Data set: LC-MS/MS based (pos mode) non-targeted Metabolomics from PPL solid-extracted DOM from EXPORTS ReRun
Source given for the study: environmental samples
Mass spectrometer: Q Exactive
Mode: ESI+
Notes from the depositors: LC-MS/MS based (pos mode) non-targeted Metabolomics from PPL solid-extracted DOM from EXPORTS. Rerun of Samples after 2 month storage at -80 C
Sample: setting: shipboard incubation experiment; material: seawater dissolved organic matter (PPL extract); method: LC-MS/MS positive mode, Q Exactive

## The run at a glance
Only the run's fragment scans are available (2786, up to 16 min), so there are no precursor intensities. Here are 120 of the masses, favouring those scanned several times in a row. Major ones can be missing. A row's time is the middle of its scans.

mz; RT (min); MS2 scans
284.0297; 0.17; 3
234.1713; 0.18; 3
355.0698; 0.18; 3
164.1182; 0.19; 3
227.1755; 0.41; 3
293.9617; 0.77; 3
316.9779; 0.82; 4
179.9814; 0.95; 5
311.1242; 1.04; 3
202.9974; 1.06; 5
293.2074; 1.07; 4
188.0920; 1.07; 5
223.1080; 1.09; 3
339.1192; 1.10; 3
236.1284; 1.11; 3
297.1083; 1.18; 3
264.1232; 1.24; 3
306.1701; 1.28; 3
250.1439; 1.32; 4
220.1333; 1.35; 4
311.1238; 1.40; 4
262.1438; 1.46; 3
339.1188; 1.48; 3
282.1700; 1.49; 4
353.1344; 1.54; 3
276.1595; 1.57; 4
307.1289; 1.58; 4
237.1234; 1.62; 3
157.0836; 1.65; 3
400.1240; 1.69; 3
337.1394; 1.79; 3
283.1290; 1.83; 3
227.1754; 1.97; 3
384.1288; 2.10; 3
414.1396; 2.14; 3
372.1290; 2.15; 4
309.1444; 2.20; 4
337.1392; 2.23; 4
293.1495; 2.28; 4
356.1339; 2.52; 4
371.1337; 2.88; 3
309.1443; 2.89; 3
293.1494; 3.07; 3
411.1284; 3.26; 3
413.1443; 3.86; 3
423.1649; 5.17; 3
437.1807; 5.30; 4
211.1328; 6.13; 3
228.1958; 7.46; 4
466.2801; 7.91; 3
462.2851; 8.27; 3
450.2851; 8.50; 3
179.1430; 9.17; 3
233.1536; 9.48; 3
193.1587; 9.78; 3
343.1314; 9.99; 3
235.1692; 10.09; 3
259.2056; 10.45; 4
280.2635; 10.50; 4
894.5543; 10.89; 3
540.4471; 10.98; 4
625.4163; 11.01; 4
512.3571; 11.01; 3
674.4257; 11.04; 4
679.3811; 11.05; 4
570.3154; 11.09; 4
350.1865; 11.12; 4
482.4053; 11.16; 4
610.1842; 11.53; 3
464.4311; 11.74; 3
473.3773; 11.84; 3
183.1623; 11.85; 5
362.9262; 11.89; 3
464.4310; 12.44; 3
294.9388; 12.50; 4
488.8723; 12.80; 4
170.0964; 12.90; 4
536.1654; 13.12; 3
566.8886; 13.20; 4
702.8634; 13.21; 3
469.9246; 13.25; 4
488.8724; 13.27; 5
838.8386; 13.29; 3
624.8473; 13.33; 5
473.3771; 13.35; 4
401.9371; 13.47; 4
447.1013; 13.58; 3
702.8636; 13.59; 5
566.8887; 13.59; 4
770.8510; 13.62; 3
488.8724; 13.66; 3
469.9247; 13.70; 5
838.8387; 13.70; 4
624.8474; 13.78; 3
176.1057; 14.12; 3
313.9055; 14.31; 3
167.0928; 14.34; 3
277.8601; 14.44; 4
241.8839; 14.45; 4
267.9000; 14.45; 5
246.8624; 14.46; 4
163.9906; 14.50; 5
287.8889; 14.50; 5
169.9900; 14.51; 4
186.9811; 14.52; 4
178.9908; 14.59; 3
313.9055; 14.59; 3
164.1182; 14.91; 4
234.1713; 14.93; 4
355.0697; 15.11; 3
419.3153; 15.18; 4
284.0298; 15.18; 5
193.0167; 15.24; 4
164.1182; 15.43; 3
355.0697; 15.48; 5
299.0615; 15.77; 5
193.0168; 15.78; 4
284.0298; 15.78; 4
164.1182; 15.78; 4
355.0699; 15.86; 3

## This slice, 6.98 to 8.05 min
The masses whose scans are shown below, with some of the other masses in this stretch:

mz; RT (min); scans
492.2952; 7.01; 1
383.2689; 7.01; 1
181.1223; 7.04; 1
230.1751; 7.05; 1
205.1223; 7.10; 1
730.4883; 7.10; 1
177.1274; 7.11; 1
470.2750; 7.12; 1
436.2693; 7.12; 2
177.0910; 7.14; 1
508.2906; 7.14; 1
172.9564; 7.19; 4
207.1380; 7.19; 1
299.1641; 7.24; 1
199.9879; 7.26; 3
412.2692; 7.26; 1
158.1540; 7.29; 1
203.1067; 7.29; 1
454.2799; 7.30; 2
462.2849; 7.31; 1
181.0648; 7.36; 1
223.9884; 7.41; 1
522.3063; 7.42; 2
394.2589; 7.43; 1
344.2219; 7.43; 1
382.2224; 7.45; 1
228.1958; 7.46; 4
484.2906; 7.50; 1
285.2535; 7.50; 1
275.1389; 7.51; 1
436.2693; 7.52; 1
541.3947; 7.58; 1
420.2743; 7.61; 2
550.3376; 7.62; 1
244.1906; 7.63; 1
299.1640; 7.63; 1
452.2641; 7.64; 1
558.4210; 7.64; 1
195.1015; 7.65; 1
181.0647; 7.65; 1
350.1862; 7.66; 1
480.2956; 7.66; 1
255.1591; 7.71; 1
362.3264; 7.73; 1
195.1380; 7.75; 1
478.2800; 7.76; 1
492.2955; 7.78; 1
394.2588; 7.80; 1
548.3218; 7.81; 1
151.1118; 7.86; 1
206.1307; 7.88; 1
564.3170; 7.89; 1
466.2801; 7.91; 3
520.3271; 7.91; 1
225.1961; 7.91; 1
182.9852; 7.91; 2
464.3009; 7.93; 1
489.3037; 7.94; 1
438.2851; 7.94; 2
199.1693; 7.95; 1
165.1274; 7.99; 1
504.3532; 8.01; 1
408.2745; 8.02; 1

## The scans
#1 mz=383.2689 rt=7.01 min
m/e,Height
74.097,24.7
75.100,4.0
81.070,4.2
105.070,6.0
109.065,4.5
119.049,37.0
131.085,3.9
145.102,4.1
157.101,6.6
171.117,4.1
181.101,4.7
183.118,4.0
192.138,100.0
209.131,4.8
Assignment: Ion formula C24H35N2O2+; adduct and structure open. Confidence 0.97.
Assigned peaks:
74.097: C4H12N+
81.070: C6H9+
105.070: C8H9+
109.065: C7H9O+
119.049: C8H7O+
145.102: C11H13+
157.101: C12H13+
171.117: C13H15+
181.101: C14H13+
192.138: C12H18NO+

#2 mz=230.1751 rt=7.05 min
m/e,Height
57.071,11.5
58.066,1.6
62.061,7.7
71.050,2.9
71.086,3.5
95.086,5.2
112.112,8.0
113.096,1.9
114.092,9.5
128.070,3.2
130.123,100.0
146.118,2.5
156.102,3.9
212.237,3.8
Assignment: Putatively Icaridin (C12H23NO3, [M+H]+): CCC(C)OC(=O)N1CCCCC1CCO.
Assigned peaks:
71.050: C4H7O+
95.086: C7H11+
112.112: C7H14N+
128.070: C6H10NO2+
130.123: C7H16NO+ from *N1CCCCC1CCO
156.102: C8H14NO2+ from *C(=O)N1CCCCC1CCO

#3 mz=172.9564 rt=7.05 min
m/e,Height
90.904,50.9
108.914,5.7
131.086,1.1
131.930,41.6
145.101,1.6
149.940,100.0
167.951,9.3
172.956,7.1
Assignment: Likely inorganic or metal-containing ion. Confidence 0.80.

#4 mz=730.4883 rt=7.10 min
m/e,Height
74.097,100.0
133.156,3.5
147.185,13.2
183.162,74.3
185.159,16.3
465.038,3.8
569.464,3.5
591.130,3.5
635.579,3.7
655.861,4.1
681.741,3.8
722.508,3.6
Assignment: Fragments with one fitting formula: 74.097 C4H12N+. Formula candidates: C42H68NO9+ 0.27. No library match.

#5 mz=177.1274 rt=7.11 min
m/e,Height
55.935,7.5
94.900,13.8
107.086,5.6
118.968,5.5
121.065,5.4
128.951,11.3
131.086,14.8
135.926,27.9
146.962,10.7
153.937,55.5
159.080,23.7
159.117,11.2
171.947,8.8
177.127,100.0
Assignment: Likely formula C12H16O ([M+H]+, ion C12H17O+).

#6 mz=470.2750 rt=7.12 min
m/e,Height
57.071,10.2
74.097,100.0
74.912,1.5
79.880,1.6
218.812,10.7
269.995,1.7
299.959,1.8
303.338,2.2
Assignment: Fragments with one fitting formula: 74.097 C4H12N+. Formula candidates: C24H40NO8+ 0.31. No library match.

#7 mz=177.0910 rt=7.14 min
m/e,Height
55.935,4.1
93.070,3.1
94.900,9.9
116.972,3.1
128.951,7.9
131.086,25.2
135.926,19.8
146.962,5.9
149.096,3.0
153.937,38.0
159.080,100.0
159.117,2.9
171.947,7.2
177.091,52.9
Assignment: Likely formula C11H12O2 ([M+H]+, ion C11H13O2+). Confidence 0.85.
Assigned peaks:
131.086: C10H11+
159.080: C11H11O+
177.091: C11H13O2+ precursor

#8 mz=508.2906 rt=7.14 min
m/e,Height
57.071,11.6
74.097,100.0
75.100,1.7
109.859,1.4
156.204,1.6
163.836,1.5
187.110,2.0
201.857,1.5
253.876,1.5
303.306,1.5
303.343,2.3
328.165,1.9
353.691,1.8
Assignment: Tentative composition C27H42NO8+. This scan alone may not settle the call. Confidence 0.70.
Assigned peaks:
57.071: C4H9+
74.097: C4H12N+

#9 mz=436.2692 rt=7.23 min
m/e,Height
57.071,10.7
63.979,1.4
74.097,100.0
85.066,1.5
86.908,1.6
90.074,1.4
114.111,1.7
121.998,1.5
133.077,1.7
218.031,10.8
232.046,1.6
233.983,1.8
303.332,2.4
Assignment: Tentative composition C24H38NO6+. This ion alone may not settle the call. Confidence 0.56.
Assigned peaks:
57.071: C4H9+
74.097: C4H12N+

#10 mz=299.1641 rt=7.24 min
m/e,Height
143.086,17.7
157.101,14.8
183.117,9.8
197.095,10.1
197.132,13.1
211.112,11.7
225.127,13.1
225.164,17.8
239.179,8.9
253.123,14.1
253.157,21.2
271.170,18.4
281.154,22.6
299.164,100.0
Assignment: Ion formula C19H23O3+; adduct and structure open. Confidence 1.00.
Assigned peaks:
143.086: C11H11+
157.101: C12H13+
183.117: C14H15+
211.112: C15H15O+
225.164: C17H21+
253.123: C17H17O2+
271.170: C18H23O2+
281.154: C19H21O2+
299.164: C19H23O3+ precursor

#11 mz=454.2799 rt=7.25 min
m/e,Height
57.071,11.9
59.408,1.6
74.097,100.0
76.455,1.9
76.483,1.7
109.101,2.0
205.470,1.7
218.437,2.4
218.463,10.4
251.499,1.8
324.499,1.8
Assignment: Tentative composition C24H40NO7+. This scan alone may not settle the call. Confidence 0.71.
Assigned peaks:
57.071: C4H9+
74.097: C4H12N+

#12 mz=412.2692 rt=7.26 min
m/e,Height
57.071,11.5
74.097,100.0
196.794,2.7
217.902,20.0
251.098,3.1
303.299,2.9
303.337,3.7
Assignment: Tentative composition C22H38NO6+. Confidence 0.55.
Assigned peaks:
57.071: C4H9+
74.097: C4H12N+

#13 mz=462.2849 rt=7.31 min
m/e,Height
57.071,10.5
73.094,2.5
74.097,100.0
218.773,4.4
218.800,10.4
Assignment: Tentative composition C26H40NO6+. This scan alone may not settle the call. Confidence 0.70.
Assigned peaks:
57.071: C4H9+
74.097: C4H12N+

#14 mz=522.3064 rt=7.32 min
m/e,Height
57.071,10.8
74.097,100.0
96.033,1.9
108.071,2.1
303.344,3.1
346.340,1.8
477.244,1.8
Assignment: Tentative composition C28H44NO8+. Confidence 0.56.
Assigned peaks:
57.071: C4H9+
74.097: C4H12N+

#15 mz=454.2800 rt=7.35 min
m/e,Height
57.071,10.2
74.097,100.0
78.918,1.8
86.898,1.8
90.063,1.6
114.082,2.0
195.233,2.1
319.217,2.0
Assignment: Tentative composition C24H40NO7+. This scan alone may not settle the call. Confidence 0.71.
Assigned peaks:
57.071: C4H9+
74.097: C4H12N+

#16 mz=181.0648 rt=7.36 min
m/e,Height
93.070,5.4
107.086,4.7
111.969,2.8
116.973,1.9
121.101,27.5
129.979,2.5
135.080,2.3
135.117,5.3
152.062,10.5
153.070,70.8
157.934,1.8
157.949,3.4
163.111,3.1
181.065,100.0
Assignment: Ion formula C13H9O+; adduct and structure open. This scan alone may not settle the call. Confidence 0.97.
Assigned peaks:
152.062: C12H8+•
153.070: C12H9+
181.065: C13H9O+ precursor
Chance of each structure:
Fluorenone, O=C1c2ccccc2-c2ccccc21 as [M+H]+ (0.25)
4-phenylbenzoic-acid, O=C(O)c1ccc(-c2ccccc2)cc1 as [M+H-H2O]+ (0.04)
2-phenylbenzoic acid, O=C(O)c1ccccc1-c1ccccc1 as [M+H-H2O]+ (0.03)
Phenalen-1-one, O=C1C=Cc2cccc3cccc1c23 as [M+H]+ (0.03)
other (0.65)

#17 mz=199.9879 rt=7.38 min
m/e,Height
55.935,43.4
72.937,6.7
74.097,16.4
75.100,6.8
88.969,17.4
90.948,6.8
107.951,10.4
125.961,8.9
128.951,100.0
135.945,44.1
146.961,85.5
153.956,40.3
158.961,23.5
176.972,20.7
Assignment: Likely inorganic or metal-containing ion. Confidence 0.80.

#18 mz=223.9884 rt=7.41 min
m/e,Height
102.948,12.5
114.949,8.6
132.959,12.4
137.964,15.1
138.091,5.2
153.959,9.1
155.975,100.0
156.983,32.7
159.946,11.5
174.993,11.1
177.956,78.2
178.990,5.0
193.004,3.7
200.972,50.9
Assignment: Likely inorganic or metal-containing ion. Confidence 0.80.

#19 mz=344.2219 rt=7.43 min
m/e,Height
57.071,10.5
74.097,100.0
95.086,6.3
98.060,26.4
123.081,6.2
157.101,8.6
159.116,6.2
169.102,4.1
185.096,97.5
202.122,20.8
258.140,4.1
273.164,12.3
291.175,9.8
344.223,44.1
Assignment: Tentative composition C21H30NO3+. Confidence 0.85.
Assigned peaks:
57.071: C4H9+
74.097: C4H12N+
95.086: C7H11+
98.060: C5H8NO+
123.081: C8H11O+
157.101: C12H13+
159.116: C12H15+
169.102: C13H13+
185.096: C13H13O+
202.122: C13H16NO+
273.164: C21H21+
291.175: C21H23O+
344.223: C21H30NO3+ precursor

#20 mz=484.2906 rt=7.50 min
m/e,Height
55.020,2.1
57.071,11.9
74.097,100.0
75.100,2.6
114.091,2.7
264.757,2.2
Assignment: Fragments with one fitting formula: 74.097 C4H12N+. Formula candidates: C25H42NO8+ 0.37. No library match.

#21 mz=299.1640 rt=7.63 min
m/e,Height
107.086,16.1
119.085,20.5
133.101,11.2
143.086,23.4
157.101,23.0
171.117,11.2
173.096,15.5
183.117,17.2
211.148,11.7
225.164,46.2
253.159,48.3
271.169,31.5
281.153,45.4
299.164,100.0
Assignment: Ion formula C19H23O3+; adduct and structure open. Confidence 1.00.
Assigned peaks:
107.086: C8H11+
119.085: C9H11+
133.101: C10H13+
143.086: C11H11+
157.101: C12H13+
171.117: C13H15+
173.096: C12H13O+
183.117: C14H15+
211.148: C16H19+
225.164: C17H21+
253.159: C18H21O+
299.164: C19H23O3+ precursor

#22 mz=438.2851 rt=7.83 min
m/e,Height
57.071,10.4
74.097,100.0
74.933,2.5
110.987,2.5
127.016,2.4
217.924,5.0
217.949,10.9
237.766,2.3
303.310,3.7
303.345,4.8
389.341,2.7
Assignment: Tentative composition C24H40NO6+. This scan alone may not settle the call. Confidence 0.70.
Assigned peaks:
57.071: C4H9+
74.097: C4H12N+

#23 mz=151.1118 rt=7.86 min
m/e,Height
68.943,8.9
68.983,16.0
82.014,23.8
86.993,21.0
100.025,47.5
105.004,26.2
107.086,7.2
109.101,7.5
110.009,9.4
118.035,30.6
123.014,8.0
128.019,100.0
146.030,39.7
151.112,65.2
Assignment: Ion formula C10H15O+; adduct and structure open. Much of the strong signal is not assigned to this ion.

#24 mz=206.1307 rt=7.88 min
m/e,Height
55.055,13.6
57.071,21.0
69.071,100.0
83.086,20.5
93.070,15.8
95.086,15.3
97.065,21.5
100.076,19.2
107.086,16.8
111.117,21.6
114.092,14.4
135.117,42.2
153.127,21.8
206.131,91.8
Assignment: Fragments with one fitting formula: 135.117 C10H15+, 114.092 C6H12NO+, 111.117 C8H15+, 107.086 C8H11+, 100.076 C5H10NO+, 97.065 C6H9O+, 95.086 C7H11+, 93.070 C7H9+, 83.086 C6H11+, 69.071 C5H9+. No confident formula. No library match.

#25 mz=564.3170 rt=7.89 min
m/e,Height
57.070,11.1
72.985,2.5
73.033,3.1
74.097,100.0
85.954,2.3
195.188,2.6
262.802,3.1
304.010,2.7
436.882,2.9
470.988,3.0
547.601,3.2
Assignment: Fragments with one fitting formula: 74.097 C4H12N+, 57.070 C4H9+. Formula candidates: C30H46NO9+ 0.63. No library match.

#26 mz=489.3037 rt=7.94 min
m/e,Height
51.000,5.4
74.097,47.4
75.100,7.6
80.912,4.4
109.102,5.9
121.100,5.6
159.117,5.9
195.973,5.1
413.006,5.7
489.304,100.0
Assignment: Fragments with one fitting formula: 159.117 C12H15+, 109.102 C8H13+, 74.097 C4H12N+. No confident formula. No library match.

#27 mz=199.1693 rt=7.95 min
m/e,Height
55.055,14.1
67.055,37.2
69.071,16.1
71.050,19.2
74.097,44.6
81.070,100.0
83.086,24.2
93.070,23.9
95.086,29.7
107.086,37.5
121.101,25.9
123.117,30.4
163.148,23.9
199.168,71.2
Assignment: Neutral losses: 2 H2O to 163.148. Fragments with one fitting formula: 123.117 C9H15+, 95.086 C7H11+, 83.086 C6H11+, 81.070 C6H9+, 71.050 C4H7O+, 69.071 C5H9+, 67.055 C5H7+. No confident formula. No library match.

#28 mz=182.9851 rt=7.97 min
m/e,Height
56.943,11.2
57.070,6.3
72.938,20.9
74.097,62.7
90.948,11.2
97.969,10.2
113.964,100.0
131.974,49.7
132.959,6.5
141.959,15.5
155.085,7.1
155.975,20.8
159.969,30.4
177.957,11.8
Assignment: Likely inorganic or metal-containing ion. Confidence 0.80.

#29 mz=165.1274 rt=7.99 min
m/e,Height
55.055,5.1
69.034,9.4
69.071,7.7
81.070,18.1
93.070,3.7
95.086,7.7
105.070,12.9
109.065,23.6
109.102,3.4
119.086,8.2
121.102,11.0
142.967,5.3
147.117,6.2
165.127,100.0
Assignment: Ion formula C11H17O+; adduct and structure open. Confidence 1.00.
Assigned peaks:
55.055: C4H7+
69.034: C4H5O+
69.071: C5H9+
81.070: C6H9+
93.070: C7H9+
95.086: C7H11+
105.070: C8H9+
109.065: C7H9O+
109.102: C8H13+
119.086: C9H11+
121.102: C9H13+
147.117: C11H15+
165.127: C11H17O+ precursor

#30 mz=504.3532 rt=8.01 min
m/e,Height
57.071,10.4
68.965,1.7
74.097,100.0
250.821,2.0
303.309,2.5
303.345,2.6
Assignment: Fragments with one fitting formula: 74.097 C4H12N+. Formula candidates: C26H50NO8+ 0.36. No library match.

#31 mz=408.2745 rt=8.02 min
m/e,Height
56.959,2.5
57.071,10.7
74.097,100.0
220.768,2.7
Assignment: Tentative composition C23H38NO5+. Confidence 0.57.
Assigned peaks:
57.071: C4H9+
74.097: C4H12N+

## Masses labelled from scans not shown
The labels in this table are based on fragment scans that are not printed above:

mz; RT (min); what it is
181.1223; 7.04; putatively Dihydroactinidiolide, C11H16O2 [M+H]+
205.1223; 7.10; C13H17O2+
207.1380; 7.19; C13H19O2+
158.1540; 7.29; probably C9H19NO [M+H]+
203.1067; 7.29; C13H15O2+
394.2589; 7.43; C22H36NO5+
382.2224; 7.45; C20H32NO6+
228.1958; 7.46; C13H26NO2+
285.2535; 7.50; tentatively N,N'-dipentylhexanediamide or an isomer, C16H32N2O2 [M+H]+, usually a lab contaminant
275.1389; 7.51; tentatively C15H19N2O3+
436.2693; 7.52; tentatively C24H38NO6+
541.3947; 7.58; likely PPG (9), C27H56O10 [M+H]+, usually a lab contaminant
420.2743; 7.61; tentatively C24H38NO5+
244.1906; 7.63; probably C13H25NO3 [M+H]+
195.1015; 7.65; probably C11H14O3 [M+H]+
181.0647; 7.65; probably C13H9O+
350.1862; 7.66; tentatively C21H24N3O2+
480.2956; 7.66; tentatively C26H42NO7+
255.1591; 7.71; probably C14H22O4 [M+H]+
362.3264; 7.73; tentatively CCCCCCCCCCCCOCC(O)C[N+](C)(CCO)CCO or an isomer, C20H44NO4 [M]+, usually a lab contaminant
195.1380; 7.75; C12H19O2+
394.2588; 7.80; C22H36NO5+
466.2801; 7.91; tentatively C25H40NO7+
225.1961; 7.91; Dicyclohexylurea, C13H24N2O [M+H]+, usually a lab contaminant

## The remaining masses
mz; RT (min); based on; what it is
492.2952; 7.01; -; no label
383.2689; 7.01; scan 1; C24H35N2O2+
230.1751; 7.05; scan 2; putatively Icaridin, C12H23NO3 [M+H]+
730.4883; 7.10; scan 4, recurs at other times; no label (perhaps background, or a peak's tail)
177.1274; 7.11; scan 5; probably C12H16O [M+H]+
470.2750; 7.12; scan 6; no label
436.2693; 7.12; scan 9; tentatively C24H38NO6+
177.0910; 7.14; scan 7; probably C11H12O2 [M+H]+
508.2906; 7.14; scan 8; tentatively C27H42NO8+
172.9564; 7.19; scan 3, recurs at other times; probably an inorganic or metal-containing ion (perhaps background, or a peak's tail)
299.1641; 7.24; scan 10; C19H23O3+
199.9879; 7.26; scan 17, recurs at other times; probably an inorganic or metal-containing ion (perhaps background, or a peak's tail)
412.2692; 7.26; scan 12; tentatively C22H38NO6+
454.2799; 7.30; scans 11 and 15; tentatively C24H40NO7+
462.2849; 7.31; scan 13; tentatively C26H40NO6+
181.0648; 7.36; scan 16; probably C13H9O+
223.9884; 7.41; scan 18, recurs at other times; probably an inorganic or metal-containing ion (perhaps background, or a peak's tail)
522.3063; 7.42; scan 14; tentatively C28H44NO8+
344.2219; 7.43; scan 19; tentatively C21H30NO3+
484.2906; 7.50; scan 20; no label
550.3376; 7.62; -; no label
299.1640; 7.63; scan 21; C19H23O3+
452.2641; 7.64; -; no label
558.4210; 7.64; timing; probably [M+NH4]+ of the molecule that gives 541.3947 (likely PPG (9)), usually a lab contaminant
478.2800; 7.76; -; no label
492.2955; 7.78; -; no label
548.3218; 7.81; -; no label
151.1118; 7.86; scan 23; probably C10H15O+ (the spectrum may be mixed)
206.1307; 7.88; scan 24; no label
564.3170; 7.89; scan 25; no label
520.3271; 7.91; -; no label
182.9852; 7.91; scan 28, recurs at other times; probably an inorganic or metal-containing ion (perhaps background, or a peak's tail)
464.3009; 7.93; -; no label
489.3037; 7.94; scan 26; no label
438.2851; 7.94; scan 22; tentatively C24H40NO6+
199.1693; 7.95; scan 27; no label
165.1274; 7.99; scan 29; C11H17O+
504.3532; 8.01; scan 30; no label
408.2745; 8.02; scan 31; tentatively C23H38NO5+

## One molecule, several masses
- At 7.58 min, 2 masses probably come from one molecule, likely PPG (9) (C27H56O10), usually a lab contaminant: 541.3947 [M+H]+ and 558.4210 [M+NH4]+.